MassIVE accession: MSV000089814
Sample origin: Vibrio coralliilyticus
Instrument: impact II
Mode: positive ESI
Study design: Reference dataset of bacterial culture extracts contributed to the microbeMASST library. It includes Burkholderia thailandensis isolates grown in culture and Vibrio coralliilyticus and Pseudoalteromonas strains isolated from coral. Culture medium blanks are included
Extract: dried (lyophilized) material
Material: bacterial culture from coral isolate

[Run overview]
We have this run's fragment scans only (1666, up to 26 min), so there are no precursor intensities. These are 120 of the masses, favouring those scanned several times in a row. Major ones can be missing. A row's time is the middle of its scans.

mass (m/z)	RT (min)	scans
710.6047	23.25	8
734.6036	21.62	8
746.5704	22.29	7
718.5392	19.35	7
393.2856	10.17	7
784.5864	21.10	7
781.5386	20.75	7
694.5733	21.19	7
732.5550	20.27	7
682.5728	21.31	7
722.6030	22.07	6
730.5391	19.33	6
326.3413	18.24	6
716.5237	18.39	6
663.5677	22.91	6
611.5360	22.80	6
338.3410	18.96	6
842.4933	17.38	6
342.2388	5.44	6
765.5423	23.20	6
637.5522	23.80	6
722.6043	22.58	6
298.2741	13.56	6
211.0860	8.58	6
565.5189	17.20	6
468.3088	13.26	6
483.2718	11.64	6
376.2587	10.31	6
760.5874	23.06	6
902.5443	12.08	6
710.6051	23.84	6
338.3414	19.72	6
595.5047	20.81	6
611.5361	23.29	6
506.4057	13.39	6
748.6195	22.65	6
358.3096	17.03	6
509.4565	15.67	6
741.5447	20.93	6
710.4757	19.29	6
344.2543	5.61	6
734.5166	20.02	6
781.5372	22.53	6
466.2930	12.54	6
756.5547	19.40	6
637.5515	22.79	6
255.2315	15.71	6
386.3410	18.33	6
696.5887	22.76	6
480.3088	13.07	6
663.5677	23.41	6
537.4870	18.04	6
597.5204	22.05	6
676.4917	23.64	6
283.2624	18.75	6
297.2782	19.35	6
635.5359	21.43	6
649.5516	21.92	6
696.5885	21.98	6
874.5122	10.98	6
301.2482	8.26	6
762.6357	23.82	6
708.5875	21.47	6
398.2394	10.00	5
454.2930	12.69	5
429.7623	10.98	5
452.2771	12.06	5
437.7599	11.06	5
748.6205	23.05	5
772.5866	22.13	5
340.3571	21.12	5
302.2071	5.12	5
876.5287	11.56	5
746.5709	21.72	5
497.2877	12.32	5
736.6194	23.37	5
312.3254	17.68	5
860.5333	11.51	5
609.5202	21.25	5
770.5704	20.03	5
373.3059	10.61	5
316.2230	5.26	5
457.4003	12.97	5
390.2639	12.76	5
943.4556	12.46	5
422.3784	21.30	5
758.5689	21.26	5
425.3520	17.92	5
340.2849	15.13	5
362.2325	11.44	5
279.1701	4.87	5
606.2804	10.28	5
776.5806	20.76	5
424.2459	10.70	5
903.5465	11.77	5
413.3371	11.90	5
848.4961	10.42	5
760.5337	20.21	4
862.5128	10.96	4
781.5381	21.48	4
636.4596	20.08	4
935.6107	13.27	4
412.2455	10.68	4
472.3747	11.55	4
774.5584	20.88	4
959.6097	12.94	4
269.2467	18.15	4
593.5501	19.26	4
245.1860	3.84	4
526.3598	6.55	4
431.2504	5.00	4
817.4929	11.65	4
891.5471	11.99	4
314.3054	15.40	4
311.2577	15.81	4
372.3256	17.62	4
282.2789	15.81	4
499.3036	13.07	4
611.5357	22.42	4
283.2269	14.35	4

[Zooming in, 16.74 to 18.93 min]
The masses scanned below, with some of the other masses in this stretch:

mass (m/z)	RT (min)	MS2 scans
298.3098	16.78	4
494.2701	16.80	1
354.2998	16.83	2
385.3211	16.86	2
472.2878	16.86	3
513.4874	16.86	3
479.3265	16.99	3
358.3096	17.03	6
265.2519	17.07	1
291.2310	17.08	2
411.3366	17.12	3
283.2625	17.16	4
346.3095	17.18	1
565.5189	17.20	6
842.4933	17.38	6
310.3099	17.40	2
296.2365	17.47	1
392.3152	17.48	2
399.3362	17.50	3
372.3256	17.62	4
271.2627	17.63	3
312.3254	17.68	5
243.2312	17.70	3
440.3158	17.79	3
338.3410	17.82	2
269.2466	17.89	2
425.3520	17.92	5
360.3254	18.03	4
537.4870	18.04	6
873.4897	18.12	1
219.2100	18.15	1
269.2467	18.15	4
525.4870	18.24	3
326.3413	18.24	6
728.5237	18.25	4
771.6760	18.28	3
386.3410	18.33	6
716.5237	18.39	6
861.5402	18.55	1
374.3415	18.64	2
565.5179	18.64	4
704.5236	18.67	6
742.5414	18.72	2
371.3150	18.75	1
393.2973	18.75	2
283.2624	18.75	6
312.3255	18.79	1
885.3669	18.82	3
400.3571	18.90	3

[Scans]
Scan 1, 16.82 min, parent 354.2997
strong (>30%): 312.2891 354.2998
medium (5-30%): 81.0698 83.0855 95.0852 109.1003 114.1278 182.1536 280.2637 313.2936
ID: The ion is C21H40NO3+.
Assigned peaks:
81.0698 = C6H9+
83.0855 = C6H11+
95.0852 = C7H11+
109.1003 = C8H13+
114.1278 = C7H16N+
182.1536 = C11H20NO+
280.2637 = C18H34NO+
312.2891 = C19H38NO2+
354.2998 = C21H40NO3+ (precursor)

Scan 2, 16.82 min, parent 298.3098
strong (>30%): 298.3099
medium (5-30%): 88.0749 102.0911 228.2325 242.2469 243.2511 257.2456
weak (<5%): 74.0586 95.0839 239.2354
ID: Likely formula C19H39NO ([M+H]+, ion C19H40NO+).
Assigned peaks:
88.0749 = C4H10NO+
102.0911 = C5H12NO+
228.2325 = C14H30NO+
239.2354 = C16H31O+
242.2469 = C15H32NO+
298.3099 = C19H40NO+ (precursor)

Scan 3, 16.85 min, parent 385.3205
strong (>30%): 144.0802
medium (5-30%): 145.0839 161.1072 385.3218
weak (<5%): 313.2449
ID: Likely formula C25H40N2O ([M+H]+, ion C25H41N2O+).
Assigned peaks:
144.0802 = C10H10N+
161.1072 = C10H13N2+
385.3218 = C25H41N2O+ (precursor)

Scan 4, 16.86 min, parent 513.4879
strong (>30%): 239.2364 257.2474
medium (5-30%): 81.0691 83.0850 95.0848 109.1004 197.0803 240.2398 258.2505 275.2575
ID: The ion is C32H65O4+.
Assigned peaks:
81.0691 = C6H9+
83.0850 = C6H11+
95.0848 = C7H11+
109.1004 = C8H13+
239.2364 = C16H31O+
257.2474 = C16H33O2+
275.2575 = C16H35O3+

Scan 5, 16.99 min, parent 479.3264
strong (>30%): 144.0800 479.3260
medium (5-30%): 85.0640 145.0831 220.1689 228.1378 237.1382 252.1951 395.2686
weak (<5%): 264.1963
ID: Likely formula C30H42N2O3 ([M+H]+, ion C30H43N2O3+).
Assigned peaks:
85.0640 = C5H9O+
144.0800 = C10H10N+
220.1689 = C14H22NO+
228.1378 = C15H18NO+
237.1382 = C16H17N2+
252.1951 = C15H26NO2+
395.2686 = C25H35N2O2+
479.3260 = C30H43N2O3+ (precursor)

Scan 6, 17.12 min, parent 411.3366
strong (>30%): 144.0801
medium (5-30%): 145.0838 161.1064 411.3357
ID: Likely formula C27H42N2O ([M+H]+, ion C27H43N2O+).
Assigned peaks:
144.0801 = C10H10N+
161.1064 = C10H13N2+
411.3357 = C27H43N2O+ (precursor)

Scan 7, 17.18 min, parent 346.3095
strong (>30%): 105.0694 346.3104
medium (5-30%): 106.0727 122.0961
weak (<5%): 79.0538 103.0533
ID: Likely formula C23H39NO ([M+H]+, ion C23H40NO+).
Assigned peaks:
105.0694 = C8H9+
122.0961 = C8H12N+
346.3104 = C23H40NO+ (precursor)
Possible structures for C23H39NO [M+H]+ (probability):
0.05 N-(2-phenylethyl)pentadecanamide, CCCCCCCCCCCCCCC(=O)NCCc1ccccc1
0.95 other

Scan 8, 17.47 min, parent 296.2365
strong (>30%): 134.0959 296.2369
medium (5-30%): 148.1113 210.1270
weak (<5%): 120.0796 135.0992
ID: Likely formula C21H29N ([M+H]+, ion C21H30N+).
Assigned peaks:
120.0796 = C8H10N+
134.0959 = C9H12N+
148.1113 = C10H14N+
210.1270 = C15H16N+
296.2369 = C21H30N+ (precursor)

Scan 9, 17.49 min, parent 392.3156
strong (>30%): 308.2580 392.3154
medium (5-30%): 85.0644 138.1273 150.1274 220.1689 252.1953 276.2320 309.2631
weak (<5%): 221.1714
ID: The ion is C24H42NO3+.
Assigned peaks:
85.0644 = C5H9O+
138.1273 = C9H16N+
150.1274 = C10H16N+
220.1689 = C14H22NO+
252.1953 = C15H26NO2+
276.2320 = C18H30NO+
308.2580 = C19H34NO2+
392.3154 = C24H42NO3+ (precursor)

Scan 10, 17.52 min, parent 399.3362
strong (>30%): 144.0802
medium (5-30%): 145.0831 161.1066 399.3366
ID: Level 2: N-Palmitoyltryptamine | C26H42N2O | [M+H]+ | C(CCCCCC)CCCCCCCCC(=O)NCCc1c[nH]c2ccccc12 Branching and double-bond position are not determined by this spectrum.
Assigned peaks:
144.0802 = C10H10N+
161.1066 = C10H13N2+
399.3366 = C26H43N2O+ (precursor)

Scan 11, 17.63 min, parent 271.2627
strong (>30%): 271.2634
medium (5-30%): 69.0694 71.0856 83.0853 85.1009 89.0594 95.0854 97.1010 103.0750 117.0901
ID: The ion is C17H35O2+.
Assigned peaks:
69.0694 = C5H9+
71.0856 = C5H11+
83.0853 = C6H11+
85.1009 = C6H13+
95.0854 = C7H11+
97.1010 = C7H13+
103.0750 = C5H11O2+
117.0901 = C6H13O2+
271.2634 = C17H35O2+ (precursor)

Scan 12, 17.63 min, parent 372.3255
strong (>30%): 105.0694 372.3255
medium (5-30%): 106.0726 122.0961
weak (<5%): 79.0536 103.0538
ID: Likely formula C25H41NO ([M+H]+, ion C25H42NO+).
Assigned peaks:
105.0694 = C8H9+
122.0961 = C8H12N+
372.3255 = C25H42NO+ (precursor)

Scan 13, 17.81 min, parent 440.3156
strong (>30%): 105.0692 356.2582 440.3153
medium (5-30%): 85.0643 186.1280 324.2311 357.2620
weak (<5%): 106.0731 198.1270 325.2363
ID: The ion is C28H42NO3+.
Assigned peaks:
85.0643 = C5H9O+
105.0692 = C8H9+
186.1280 = C13H16N+
198.1270 = C14H16N+
324.2311 = C22H30NO+
356.2582 = C23H34NO2+
440.3153 = C28H42NO3+ (precursor)

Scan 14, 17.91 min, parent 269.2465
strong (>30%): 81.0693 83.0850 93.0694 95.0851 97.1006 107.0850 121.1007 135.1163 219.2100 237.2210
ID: The ion is C17H33O2+. Class: Fatty Acyls. Possibly formed in the source.
Assigned peaks:
81.0693 = C6H9+
83.0850 = C6H11+
93.0694 = C7H9+
95.0851 = C7H11+
97.1006 = C7H13+
107.0850 = C8H11+
121.1007 = C9H13+
135.1163 = C10H15+
219.2100 = C16H27+
237.2210 = C16H29O+

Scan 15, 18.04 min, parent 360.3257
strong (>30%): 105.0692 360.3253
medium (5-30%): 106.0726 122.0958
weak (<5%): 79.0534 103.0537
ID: Putatively C16 0 N-Acyl 2-phenylethylamine (C24H41NO, [M+H]+): CCCCCCCCCCCCCCCC(=O)NCCc1ccccc1 Chain isomers are possible.
Assigned peaks:
103.0537 = C8H7+
105.0692 = C8H9+
122.0958 = C8H12N+
360.3253 = C24H42NO+ (precursor)

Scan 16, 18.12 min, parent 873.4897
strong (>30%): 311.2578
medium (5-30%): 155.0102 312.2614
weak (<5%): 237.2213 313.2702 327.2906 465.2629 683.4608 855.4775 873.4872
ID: Likely formula C41H78O15P2 ([M+H]+, ion C41H79O15P2+). Class: Glycerophospholipids.
Assigned peaks:
155.0102 = C3H8O5P+
311.2578 = C19H35O3+
855.4775 = C41H77O14P2+
873.4872 = C41H79O15P2+ (precursor)
Possible structures for C41H78O15P2 [M+H]+ (probability):
0.20 CCCCCCC=CCCCCCCCC(=O)OCC(O)COP(=O)(O)OCC(O)COP(=O)(O)OCC(O)COC(=O)CCCCCCCC=CCCCCCC
0.80 other

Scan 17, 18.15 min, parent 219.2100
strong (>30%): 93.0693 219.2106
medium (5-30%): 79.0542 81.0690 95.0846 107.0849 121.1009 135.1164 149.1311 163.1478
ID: The ion is C16H27+.
Assigned peaks:
79.0542 = C6H7+
81.0690 = C6H9+
93.0693 = C7H9+
95.0846 = C7H11+
107.0849 = C8H11+
121.1009 = C9H13+
135.1164 = C10H15+
149.1311 = C11H17+
163.1478 = C12H19+
219.2106 = C16H27+ (precursor)

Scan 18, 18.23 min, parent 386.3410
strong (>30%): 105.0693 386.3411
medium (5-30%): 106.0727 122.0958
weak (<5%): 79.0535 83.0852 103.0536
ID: The ion is C26H44NO+.
Assigned peaks:
105.0693 = C8H9+
122.0958 = C8H12N+
386.3411 = C26H44NO+ (precursor)

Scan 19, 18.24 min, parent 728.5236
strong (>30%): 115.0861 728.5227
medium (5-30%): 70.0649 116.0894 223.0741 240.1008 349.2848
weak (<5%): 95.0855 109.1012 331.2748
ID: Fragments with one fitting formula: 115.0861 C5H11N2O+, 70.0649 C4H8N+.

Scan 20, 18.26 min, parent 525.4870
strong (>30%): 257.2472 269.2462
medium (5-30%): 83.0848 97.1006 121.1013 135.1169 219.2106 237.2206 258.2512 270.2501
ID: The ion is C33H65O4+.
Assigned peaks:
83.0848 = C6H11+
97.1006 = C7H13+
121.1013 = C9H13+
135.1169 = C10H15+
219.2106 = C16H27+
237.2206 = C16H29O+
257.2472 = C16H33O2+
269.2462 = C17H33O2+

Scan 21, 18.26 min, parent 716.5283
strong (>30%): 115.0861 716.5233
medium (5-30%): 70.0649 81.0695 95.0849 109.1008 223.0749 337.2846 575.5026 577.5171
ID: Fragments with one fitting formula: 115.0861 C5H11N2O+, 109.1008 C8H13+, 95.0849 C7H11+, 81.0695 C6H9+, 70.0649 C4H8N+.

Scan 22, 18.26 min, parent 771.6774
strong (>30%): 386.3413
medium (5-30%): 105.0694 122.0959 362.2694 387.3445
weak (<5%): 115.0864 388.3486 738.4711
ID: The ion is C52H87N2O2+.
Assigned peaks:
105.0694 = C8H9+
115.0864 = C5H11N2O+
122.0959 = C8H12N+
386.3413 = C26H44NO+

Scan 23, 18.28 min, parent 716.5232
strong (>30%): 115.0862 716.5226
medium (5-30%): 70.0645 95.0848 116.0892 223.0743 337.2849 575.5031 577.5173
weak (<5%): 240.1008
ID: The ion is C39H75NO8P+. A better scan would help confirm this. Some main peaks are unassigned, so the spectrum may be mixed.

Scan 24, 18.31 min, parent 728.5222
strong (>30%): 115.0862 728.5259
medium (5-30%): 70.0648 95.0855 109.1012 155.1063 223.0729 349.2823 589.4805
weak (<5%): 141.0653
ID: Fragments with one fitting formula: 155.1063 C9H15O2+, 115.0862 C5H11N2O+, 109.1012 C8H13+, 95.0855 C7H11+, 70.0648 C4H8N+.

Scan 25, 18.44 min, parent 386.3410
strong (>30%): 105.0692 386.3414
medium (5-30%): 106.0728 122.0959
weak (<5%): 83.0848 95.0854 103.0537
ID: A weak lead: FA 18:1 amide of phenethylamine, C26H43NO, [M+H]+.
Assigned peaks:
105.0692 = C8H9+
122.0959 = C8H12N+
386.3414 = C26H44NO+ (precursor)

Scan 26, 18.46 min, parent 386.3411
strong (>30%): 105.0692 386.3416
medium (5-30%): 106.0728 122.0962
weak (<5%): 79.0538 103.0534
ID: A weak lead: FA 18:1 amide of phenethylamine, C26H43NO, [M+H]+.
Assigned peaks:
105.0692 = C8H9+
122.0962 = C8H12N+
386.3416 = C26H44NO+ (precursor)

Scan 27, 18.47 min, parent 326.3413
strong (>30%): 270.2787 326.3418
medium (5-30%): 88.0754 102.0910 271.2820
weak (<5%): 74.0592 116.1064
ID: Likely formula C21H43NO ([M+H]+, ion C21H44NO+).
Assigned peaks:
74.0592 = C3H8NO+
88.0754 = C4H10NO+
102.0910 = C5H12NO+
116.1064 = C6H14NO+
270.2787 = C17H36NO+
326.3418 = C21H44NO+ (precursor)
Possible structures for C21H43NO [M+H]+ (probability):
0.23 N-(3-methylbutyl)hexadecanamide, CCCCCCCCCCCCCCCC(=O)NCCC(C)C
0.09 amylamine-C16:0, CCCCCCCCCCCCCCCC(=O)NCCCCC
0.04 CCCCCCCCCCCCCCCC(=O)NCC(C)CC (in silico)
0.64 other

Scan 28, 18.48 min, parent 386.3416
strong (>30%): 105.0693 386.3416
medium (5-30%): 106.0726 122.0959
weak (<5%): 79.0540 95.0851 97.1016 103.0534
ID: A weak lead: FA 18:1 amide of phenethylamine, C26H43NO, [M+H]+.
Assigned peaks:
105.0693 = C8H9+
122.0959 = C8H12N+
386.3416 = C26H44NO+ (precursor)

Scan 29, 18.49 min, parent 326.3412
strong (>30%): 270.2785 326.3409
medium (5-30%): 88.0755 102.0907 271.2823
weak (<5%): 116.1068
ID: Tentatively N-butylheptadecanamide, CCCCCCCCCCCCCCCCC(=O)NCCCC or a related isomer (C21H43NO, [M+H]+). Class: Fatty Acyls.
Assigned peaks:
88.0755 = C4H10NO+
102.0907 = C5H12NO+
116.1068 = C6H14NO+
270.2785 = C17H36NO+
326.3409 = C21H44NO+ (precursor)

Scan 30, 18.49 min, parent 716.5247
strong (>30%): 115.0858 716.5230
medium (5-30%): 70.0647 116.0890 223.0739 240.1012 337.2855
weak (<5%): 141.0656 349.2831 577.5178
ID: The ion is C39H75NO8P+. A better scan would help confirm this. Some main peaks are unassigned, so the spectrum may be mixed.

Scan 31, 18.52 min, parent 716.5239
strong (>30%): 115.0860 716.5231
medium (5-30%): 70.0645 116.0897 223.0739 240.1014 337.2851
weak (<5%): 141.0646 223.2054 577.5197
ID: Ion formula probably C39H75NO8P+. A better scan would help confirm this. Some main peaks are unassigned, so the spectrum may be mixed.

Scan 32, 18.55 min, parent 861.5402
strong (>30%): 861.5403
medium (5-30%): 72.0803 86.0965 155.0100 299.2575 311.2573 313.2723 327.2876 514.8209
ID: Fragments with one fitting formula: 86.0965 C5H12N+, 72.0803 C4H10N+. Commonly read as 86.0965 (leucine or isoleucine immonium), though other structures fit.

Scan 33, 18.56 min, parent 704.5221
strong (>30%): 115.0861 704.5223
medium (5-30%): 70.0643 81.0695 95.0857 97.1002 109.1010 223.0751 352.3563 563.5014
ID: The ion is C38H75NO8P+.

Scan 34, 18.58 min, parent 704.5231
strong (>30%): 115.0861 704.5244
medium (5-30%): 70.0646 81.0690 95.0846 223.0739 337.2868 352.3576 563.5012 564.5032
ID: Precursor loses C2H8NO4P to 563.5012. Fragments with one fitting formula: 115.0861 C5H11N2O+, 95.0846 C7H11+, 81.0690 C6H9+, 70.0646 C4H8N+.

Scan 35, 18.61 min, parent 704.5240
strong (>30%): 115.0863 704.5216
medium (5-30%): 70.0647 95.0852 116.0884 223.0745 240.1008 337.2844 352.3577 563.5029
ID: The ion is C38H75NO8P+. A better scan would help confirm this.

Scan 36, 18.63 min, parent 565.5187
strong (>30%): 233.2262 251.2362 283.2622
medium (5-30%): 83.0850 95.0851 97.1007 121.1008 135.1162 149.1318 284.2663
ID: The ion is C36H69O4+.
Assigned peaks:
83.0850 = C6H11+
95.0851 = C7H11+
97.1007 = C7H13+
121.1008 = C9H13+
135.1162 = C10H15+
149.1318 = C11H17+
233.2262 = C17H29+
251.2362 = C17H31O+
283.2622 = C18H35O2+

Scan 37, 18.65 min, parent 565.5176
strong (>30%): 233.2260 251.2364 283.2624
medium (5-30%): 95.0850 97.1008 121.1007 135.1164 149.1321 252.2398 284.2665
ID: The ion is C36H69O4+.
Assigned peaks:
95.0850 = C7H11+
97.1008 = C7H13+
121.1007 = C9H13+
135.1164 = C10H15+
149.1321 = C11H17+
233.2260 = C17H29+
251.2364 = C17H31O+
283.2624 = C18H35O2+

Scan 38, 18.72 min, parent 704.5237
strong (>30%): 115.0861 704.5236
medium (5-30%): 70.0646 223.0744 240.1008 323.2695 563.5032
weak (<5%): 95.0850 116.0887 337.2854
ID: The ion is C38H75NO8P+. A better scan would help confirm this. Some main peaks are unassigned, so the spectrum may be mixed.

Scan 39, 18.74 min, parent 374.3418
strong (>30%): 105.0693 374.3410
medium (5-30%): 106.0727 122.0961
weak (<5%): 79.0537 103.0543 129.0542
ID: Likely formula C25H43NO ([M+H]+, ion C25H44NO+).
Assigned peaks:
105.0693 = C8H9+
122.0961 = C8H12N+
374.3410 = C25H44NO+ (precursor)

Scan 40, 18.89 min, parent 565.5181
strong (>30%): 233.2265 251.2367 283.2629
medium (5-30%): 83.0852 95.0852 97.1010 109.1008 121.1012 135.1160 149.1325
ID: The ion is C36H69O4+.
Assigned peaks:
83.0852 = C6H11+
95.0852 = C7H11+
97.1010 = C7H13+
109.1008 = C8H13+
121.1012 = C9H13+
135.1160 = C10H15+
149.1325 = C11H17+
233.2265 = C17H29+
251.2367 = C17H31O+
283.2629 = C18H35O2+

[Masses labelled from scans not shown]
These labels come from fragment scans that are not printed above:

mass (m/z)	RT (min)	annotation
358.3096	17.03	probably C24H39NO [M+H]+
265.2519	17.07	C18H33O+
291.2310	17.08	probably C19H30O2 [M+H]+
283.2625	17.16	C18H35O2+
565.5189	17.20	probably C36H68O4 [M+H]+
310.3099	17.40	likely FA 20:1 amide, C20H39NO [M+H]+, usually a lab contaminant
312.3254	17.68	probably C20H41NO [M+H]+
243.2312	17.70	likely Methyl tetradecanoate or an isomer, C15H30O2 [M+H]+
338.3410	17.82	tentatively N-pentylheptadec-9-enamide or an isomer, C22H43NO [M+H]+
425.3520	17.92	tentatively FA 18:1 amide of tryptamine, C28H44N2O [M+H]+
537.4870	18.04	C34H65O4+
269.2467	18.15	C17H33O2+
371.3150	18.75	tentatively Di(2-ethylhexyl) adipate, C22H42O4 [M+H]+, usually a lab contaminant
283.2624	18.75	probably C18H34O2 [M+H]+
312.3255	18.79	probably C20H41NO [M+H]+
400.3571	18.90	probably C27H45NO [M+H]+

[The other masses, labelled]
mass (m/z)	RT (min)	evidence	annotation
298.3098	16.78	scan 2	probably C19H39NO [M+H]+
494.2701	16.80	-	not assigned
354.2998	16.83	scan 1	C21H40NO3+
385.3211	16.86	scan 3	probably C25H40N2O [M+H]+
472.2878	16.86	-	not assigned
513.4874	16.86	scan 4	C32H65O4+
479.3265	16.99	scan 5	probably C30H42N2O3 [M+H]+
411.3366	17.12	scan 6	probably C27H42N2O [M+H]+
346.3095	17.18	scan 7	probably C23H39NO [M+H]+
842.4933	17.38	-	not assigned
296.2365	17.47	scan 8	probably C21H29N [M+H]+
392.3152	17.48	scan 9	C24H42NO3+
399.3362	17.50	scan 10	putatively N-Palmitoyltryptamine or an isomer, C26H42N2O [M+H]+
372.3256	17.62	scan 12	probably C25H41NO [M+H]+
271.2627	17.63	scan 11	C17H35O2+
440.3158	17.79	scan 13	C28H42NO3+
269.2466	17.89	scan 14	C17H33O2+
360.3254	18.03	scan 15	putatively C16 0 N-Acyl 2-phenylethylamine or an isomer, C24H41NO [M+H]+
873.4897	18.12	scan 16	probably C41H78O15P2 [M+H]+
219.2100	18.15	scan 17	C16H27+
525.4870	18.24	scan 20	C33H65O4+
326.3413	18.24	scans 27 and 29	tentatively N-butylheptadecanamide or an isomer, C21H43NO [M+H]+
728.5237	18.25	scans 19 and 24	not assigned
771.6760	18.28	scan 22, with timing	probably [2M+H]+ of the molecule that gives 386.3410 (tentatively FA 18:1 amide of phenethylamine)
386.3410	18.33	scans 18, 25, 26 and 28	tentatively FA 18:1 amide of phenethylamine, C26H43NO [M+H]+
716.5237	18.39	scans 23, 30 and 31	probably C39H75NO8P+ (the spectrum may be mixed)
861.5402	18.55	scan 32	not assigned
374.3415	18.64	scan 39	probably C25H43NO [M+H]+
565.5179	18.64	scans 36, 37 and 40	C36H69O4+
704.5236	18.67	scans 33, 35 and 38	probably C38H75NO8P+
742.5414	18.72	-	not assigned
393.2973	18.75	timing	probably [M+Na]+ of the molecule that gives 371.3150 (tentatively Di(2-ethylhexyl) adipate), usually a lab contaminant
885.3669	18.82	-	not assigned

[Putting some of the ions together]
- At 18.33 min, 2 masses probably come from one molecule, tentatively FA 18:1 amide of phenethylamine (C26H43NO): 386.3410 [M+H]+ and 771.6760 [2M+H]+.
- At 18.75 min, 2 masses probably come from one molecule, tentatively Di(2-ethylhexyl) adipate (C22H42O4), usually a lab contaminant: 371.3150 [M+H]+ and 393.2973 [M+Na]+.